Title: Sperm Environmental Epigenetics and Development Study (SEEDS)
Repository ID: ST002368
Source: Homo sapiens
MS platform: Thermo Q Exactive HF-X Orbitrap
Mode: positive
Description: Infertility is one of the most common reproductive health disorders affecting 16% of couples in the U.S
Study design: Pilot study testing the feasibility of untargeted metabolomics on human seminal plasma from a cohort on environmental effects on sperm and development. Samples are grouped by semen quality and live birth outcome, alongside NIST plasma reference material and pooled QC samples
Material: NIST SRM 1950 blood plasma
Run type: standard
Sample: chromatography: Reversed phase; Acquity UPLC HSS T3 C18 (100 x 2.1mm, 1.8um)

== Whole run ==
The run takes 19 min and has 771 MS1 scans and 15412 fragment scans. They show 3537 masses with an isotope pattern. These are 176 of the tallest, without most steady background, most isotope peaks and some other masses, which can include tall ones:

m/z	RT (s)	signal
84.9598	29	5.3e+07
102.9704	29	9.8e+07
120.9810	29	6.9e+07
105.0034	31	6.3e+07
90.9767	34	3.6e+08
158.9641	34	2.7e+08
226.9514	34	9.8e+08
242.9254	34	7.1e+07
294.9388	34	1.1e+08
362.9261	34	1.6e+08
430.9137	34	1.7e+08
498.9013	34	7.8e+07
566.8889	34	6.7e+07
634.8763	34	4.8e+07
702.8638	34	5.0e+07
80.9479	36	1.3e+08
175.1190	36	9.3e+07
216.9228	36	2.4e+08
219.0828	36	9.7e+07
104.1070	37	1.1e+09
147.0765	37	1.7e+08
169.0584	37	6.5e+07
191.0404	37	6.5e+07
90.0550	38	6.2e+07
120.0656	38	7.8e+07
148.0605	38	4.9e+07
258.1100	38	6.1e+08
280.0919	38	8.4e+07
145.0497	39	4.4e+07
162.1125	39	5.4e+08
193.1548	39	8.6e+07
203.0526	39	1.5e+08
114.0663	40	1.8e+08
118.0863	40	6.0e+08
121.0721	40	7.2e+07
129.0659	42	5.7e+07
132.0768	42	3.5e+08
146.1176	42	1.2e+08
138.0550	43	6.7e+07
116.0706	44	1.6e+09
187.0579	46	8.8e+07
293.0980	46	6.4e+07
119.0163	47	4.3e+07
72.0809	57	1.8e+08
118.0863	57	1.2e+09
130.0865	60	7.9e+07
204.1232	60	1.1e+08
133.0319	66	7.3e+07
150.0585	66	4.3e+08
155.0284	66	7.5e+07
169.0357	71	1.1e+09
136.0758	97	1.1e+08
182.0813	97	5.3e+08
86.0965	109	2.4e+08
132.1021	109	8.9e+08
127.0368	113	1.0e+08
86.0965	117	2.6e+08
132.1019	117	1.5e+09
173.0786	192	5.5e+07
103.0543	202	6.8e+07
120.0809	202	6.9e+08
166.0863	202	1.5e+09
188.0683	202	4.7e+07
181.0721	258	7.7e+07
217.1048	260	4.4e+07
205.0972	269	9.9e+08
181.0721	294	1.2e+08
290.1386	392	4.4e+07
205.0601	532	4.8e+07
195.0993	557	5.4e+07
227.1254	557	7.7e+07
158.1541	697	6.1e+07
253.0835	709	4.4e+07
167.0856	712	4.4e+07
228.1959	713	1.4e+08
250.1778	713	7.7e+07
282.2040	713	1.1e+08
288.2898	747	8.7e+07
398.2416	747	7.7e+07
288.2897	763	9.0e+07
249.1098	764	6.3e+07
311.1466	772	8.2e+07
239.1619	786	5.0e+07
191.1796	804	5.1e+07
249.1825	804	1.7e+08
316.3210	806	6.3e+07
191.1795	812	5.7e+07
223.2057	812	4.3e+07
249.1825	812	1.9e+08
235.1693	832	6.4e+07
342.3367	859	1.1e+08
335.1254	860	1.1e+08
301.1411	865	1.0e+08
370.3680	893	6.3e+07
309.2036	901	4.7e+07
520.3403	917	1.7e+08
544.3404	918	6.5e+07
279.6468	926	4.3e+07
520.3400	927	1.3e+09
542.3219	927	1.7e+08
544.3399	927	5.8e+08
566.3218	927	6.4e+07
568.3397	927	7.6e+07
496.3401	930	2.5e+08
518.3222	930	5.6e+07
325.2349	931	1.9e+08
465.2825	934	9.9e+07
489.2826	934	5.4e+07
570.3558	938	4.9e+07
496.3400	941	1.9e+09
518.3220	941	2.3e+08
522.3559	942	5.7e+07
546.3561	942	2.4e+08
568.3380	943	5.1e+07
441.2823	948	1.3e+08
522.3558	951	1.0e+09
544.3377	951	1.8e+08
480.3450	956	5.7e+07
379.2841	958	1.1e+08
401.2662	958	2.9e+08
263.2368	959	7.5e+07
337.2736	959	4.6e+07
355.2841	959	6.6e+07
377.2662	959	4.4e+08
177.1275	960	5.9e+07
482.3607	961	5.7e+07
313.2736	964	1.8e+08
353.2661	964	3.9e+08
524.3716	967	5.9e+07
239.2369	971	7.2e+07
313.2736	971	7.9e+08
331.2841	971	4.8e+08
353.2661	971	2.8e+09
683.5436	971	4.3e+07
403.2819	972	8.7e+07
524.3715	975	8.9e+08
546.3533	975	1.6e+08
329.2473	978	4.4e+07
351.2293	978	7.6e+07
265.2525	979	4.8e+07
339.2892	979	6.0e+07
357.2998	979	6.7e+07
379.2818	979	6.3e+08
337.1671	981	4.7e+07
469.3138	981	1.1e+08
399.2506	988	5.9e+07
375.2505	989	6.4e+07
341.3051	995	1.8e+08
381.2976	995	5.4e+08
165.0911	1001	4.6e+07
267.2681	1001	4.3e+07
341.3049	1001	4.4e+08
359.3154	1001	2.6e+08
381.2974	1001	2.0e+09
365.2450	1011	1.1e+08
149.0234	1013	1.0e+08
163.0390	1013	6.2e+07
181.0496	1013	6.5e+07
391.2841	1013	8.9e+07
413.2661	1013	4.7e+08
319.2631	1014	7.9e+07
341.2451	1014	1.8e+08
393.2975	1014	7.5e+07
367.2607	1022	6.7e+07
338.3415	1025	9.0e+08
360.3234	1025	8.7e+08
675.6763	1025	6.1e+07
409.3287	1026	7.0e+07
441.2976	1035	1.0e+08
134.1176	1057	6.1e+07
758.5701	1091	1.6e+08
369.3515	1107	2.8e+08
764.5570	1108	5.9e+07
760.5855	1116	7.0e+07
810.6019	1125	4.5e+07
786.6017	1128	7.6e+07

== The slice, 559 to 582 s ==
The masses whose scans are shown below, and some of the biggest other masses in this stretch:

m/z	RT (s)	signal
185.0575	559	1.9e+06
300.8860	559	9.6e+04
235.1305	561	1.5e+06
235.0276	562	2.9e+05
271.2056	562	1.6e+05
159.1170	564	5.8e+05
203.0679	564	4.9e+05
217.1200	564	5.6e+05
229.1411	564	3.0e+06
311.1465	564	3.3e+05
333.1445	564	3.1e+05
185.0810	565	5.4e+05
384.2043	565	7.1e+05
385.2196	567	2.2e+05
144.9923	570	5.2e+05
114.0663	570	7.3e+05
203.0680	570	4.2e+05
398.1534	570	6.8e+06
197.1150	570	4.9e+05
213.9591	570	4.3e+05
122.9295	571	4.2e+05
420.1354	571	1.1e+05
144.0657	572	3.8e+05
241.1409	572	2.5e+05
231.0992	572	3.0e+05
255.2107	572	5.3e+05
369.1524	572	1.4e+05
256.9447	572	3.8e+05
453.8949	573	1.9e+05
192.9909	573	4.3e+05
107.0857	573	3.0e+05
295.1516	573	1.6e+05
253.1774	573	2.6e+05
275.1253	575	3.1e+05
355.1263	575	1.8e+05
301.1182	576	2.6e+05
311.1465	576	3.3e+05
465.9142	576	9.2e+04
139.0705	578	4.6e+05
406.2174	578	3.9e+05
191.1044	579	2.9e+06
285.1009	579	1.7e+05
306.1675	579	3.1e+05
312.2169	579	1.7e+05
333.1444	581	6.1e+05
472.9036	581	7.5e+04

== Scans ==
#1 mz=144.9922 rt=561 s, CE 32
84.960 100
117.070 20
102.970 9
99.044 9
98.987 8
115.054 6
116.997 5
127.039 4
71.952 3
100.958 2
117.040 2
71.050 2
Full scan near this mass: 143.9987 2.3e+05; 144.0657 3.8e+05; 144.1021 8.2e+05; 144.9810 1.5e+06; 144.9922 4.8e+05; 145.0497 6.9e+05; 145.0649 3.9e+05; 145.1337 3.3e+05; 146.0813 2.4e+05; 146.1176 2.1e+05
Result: Reads as inorganic or metal-containing ion. This scan alone may not settle the call. (p = 0.78) The spectrum may be mixed.

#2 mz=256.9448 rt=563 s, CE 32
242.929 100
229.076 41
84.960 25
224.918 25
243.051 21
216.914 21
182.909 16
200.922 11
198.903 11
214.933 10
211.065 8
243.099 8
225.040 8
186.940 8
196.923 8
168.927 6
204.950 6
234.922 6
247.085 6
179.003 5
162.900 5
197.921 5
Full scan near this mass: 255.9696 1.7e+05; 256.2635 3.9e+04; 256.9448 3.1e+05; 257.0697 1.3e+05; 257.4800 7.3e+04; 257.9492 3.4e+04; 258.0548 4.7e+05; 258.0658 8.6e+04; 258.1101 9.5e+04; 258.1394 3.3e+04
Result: Reads as inorganic or metal-containing ion. (p = 0.80)

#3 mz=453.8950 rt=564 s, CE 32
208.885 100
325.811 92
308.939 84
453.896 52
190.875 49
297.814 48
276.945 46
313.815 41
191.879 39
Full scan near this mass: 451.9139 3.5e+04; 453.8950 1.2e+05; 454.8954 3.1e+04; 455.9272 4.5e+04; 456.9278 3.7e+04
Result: Reads as inorganic or metal-containing ion. (p = 0.80)

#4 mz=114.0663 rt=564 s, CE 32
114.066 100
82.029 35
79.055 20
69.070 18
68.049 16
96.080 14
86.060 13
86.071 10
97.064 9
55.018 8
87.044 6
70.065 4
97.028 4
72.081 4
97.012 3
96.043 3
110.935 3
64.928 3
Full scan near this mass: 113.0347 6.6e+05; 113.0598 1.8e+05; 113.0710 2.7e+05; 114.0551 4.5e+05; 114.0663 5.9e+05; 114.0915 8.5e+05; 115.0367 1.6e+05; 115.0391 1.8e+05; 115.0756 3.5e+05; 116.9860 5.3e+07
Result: Ion formula C4H8N3O+; adduct and structure open. The spectrum may be mixed.

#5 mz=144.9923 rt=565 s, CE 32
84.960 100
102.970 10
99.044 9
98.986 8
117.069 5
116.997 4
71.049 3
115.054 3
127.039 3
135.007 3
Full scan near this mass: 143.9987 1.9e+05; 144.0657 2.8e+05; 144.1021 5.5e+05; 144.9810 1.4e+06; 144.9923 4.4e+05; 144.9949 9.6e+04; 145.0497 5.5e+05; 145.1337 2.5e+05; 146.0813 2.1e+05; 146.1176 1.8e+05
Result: Reads as inorganic or metal-containing ion. This scan alone may not settle the call. (p = 0.78) The spectrum may be mixed.

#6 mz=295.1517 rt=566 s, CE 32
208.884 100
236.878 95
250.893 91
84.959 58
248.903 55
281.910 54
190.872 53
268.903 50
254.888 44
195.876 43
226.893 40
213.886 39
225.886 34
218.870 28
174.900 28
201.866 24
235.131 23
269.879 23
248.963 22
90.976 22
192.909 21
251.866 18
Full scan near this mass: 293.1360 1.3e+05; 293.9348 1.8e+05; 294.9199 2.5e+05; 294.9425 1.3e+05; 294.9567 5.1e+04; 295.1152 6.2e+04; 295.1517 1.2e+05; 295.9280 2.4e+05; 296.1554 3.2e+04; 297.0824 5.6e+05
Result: Reads as inorganic or metal-containing ion. (p = 0.80) The spectrum may be mixed.

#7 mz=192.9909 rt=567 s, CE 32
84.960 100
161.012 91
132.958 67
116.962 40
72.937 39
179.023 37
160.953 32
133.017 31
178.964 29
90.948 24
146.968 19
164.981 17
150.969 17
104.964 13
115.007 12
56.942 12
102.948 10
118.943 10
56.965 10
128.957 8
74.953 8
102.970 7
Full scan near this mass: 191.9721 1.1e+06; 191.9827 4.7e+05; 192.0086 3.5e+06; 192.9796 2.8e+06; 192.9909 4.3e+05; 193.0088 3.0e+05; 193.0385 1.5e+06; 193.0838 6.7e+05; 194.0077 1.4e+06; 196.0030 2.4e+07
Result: Reads as inorganic or metal-containing ion. (p = 0.80) The spectrum may be mixed.

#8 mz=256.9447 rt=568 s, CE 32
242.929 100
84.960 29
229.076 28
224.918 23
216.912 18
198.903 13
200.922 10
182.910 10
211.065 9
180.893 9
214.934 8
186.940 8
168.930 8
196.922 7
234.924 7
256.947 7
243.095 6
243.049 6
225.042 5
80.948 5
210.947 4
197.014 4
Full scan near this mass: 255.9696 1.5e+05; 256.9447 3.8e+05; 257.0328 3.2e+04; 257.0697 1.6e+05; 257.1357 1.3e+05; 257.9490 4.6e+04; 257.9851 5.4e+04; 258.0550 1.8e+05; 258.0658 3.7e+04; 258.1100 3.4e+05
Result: Reads as inorganic or metal-containing ion. (p = 0.80)

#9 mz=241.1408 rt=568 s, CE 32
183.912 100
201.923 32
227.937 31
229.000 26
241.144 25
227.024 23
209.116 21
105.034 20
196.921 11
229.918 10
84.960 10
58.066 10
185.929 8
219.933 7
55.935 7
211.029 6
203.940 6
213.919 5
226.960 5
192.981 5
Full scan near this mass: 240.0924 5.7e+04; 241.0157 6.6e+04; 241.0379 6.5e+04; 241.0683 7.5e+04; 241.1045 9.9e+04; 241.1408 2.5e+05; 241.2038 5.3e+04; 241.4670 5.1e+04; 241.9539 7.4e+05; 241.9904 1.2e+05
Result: Ion formula probably C11H22NaO4+. This ion alone may not settle the call. Much of the strong signal is not assigned to this ion. The spectrum may be mixed.

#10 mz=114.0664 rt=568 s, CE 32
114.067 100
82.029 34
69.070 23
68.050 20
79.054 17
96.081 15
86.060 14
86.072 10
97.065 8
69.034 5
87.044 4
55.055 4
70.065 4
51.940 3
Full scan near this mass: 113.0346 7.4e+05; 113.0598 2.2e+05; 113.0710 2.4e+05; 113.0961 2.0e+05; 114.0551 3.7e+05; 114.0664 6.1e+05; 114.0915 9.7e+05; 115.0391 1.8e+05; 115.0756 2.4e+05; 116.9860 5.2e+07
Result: Ion formula C4H8N3O+; adduct and structure open. The spectrum may be mixed.

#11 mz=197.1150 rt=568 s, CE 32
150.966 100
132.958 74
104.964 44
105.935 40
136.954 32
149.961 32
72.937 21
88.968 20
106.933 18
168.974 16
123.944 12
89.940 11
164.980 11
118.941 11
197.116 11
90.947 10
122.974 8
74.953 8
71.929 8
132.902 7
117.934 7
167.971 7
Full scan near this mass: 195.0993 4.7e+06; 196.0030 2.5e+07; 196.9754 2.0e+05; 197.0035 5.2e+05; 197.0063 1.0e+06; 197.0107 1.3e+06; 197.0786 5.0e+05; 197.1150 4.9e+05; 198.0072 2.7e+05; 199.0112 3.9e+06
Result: Reads as inorganic or metal-containing ion. (p = 0.80) The spectrum may be mixed.

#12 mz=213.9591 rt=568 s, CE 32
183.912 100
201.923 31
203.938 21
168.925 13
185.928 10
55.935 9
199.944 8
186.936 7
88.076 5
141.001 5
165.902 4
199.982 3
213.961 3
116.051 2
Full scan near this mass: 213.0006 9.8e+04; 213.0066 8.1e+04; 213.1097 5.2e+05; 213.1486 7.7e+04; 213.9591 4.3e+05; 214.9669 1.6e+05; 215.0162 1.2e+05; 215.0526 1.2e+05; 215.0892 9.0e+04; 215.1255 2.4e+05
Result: Reads as inorganic or metal-containing ion. (p = 0.80)

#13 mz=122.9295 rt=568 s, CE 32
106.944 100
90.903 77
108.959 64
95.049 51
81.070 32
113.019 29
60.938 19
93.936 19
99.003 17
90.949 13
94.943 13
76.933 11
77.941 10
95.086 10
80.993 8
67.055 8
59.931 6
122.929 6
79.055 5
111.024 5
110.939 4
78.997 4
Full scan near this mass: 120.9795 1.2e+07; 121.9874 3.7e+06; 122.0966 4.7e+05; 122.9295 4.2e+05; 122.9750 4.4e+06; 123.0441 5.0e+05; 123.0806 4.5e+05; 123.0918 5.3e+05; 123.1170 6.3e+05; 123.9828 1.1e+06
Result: Precursor loses CH4O to 90.903. The spectrum may be mixed.

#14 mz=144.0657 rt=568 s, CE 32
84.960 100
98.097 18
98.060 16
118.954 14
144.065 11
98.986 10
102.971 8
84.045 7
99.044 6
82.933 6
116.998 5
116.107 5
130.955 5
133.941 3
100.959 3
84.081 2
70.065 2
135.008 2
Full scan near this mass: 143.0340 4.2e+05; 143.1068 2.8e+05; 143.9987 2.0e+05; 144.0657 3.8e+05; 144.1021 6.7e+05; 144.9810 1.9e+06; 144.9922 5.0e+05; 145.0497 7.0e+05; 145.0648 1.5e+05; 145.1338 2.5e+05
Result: Ion formula probably C6H10NO3+. The call may need more than this one scan. Much of the strong signal is not assigned to this ion. The spectrum may be mixed.

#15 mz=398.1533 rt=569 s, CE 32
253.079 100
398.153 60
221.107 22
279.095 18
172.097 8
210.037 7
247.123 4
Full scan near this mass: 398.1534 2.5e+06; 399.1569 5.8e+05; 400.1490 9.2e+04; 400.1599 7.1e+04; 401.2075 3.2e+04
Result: Likely O=C(O)COCCN1CCN(C2=Nc3ccccc3Sc3ccccc32)CC1 (C21H23N3O3S, [M+H]+). (p = 0.75). Likely class: Benzothiazepines.
Peak assignments: 398.153 = precursor | 279.095 = C17H15N2S+ | 253.079 = C15H13N2S+ | 247.123 = C17H15N2+ | 221.107 = C15H13N2+ | 210.037 = C13H8NS+ | 172.097 = C8H14NO3+
Ranked candidates for C21H23N3O3S [M+H]+: O=C(O)COCCN1CCN(C2=Nc3ccccc3Sc3ccccc32)CC1, p=75% | not listed, p=25%

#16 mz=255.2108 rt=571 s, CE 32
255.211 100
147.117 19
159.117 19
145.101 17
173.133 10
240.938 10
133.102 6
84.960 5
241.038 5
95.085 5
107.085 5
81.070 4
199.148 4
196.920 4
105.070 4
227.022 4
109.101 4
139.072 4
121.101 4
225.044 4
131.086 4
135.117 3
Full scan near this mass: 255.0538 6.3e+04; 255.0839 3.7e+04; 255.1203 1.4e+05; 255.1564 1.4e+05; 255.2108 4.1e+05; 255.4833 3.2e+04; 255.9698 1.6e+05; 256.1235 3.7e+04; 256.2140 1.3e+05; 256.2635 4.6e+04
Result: Ion formula C19H27+; adduct and structure open. (p = 1.00). Likely class: Steroids and steroid derivatives.
Peak assignments: 255.211 = precursor | 199.148 = C15H19+ | 173.133 = C13H17+ | 159.117 = C12H15+ | 147.117 = C11H15+ | 145.101 = C11H13+ | 135.117 = C10H15+ | 133.102 = C10H13+ | 131.086 = C10H11+ | 121.101 = C9H13+ | 109.101 = C8H13+ | 107.085 = C8H11+ | 105.070 = C8H9+ | 95.085 = C7H11+ | 81.070 = C6H9+

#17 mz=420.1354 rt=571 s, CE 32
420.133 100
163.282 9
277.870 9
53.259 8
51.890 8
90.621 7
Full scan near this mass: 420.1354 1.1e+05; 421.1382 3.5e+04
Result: Ion formula C21H23N3NaO3S+; adduct and structure open. This ion alone may not settle the call.

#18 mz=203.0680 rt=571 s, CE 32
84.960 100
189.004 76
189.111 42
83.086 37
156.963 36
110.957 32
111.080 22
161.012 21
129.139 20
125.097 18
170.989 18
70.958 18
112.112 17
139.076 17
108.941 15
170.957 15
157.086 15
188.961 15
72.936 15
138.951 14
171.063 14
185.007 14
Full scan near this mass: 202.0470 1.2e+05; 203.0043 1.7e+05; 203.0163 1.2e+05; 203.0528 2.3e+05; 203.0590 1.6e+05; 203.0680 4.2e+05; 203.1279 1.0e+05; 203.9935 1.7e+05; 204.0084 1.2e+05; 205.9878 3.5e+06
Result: Fragments with one fitting formula: 111.080 C7H11O+, 83.086 C6H11+. The spectrum may be mixed.

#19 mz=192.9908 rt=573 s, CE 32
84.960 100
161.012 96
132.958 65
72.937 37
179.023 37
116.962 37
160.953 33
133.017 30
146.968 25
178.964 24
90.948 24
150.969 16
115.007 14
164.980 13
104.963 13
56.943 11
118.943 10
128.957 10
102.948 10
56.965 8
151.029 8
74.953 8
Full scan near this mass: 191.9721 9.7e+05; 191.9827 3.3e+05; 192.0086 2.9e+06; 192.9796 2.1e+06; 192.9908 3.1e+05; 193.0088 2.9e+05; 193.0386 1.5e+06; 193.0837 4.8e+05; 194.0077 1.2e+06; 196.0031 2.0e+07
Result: Reads as inorganic or metal-containing ion. (p = 0.80) The spectrum may be mixed.

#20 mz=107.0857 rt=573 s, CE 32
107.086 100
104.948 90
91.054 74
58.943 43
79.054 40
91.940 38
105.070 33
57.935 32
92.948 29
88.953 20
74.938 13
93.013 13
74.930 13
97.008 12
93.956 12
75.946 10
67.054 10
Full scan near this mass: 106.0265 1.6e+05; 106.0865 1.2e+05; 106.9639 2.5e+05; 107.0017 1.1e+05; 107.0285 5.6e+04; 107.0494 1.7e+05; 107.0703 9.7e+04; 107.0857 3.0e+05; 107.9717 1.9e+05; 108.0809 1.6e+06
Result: Ion formula C8H11+; adduct and structure open. The spectrum may be mixed.

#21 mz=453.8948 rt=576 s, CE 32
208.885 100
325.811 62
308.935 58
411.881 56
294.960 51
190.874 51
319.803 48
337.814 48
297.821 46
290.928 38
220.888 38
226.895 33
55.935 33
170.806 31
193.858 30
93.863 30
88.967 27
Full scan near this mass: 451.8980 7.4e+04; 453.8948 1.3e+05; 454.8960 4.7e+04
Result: Reads as inorganic or metal-containing ion. (p = 0.80)

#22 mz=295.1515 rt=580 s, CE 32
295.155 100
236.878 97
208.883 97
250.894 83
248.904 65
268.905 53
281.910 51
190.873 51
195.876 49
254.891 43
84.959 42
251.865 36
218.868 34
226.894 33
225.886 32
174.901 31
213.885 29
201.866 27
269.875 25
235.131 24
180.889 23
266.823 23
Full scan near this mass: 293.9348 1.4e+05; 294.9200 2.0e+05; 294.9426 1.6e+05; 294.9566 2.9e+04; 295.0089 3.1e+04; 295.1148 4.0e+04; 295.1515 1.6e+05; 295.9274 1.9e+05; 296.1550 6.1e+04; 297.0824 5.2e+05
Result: Reads as inorganic or metal-containing ion. (p = 0.80) The spectrum may be mixed.

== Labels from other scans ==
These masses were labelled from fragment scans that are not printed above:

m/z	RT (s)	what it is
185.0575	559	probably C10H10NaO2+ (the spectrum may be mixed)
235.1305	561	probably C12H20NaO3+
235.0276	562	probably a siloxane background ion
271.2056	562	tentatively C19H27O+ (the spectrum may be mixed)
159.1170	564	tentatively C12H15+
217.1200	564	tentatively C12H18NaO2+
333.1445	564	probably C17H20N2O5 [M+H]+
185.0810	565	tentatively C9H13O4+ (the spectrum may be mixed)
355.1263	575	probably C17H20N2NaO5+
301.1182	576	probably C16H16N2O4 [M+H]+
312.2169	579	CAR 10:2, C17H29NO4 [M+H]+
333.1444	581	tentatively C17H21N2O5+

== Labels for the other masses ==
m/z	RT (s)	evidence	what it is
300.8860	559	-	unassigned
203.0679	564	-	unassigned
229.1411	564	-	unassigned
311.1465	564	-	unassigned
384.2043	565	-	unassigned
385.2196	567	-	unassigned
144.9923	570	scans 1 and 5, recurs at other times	probably an inorganic or metal-containing ion (perhaps background, or a peak's tail)
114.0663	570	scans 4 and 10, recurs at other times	probably C4H8N3O+ (the spectrum may be mixed) (perhaps background, or a peak's tail)
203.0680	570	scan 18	unassigned
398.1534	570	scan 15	likely O=C(O)COCCN1CCN(C2=Nc3ccccc3Sc3ccccc32)CC1, C21H23N3O3S [M+H]+
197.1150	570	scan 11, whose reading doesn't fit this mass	unassigned
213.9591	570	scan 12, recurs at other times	probably an inorganic or metal-containing ion (perhaps background, or a peak's tail)
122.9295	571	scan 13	unassigned
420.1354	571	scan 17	probably C21H23N3NaO3S+
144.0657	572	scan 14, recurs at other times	tentatively C6H10NO3+ (the spectrum may be mixed) (perhaps background, or a peak's tail)
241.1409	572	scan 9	tentatively C11H22NaO4+ (the spectrum may be mixed)
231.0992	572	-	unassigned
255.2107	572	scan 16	C19H27+
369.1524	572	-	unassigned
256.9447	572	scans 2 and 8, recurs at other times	probably an inorganic or metal-containing ion (perhaps background, or a peak's tail)
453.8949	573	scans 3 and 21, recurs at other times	probably an inorganic or metal-containing ion (perhaps background, or a peak's tail)
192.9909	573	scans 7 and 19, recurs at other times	probably an inorganic or metal-containing ion (perhaps background, or a peak's tail)
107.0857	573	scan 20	probably C8H11+ (the spectrum may be mixed)
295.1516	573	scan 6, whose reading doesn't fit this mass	unassigned
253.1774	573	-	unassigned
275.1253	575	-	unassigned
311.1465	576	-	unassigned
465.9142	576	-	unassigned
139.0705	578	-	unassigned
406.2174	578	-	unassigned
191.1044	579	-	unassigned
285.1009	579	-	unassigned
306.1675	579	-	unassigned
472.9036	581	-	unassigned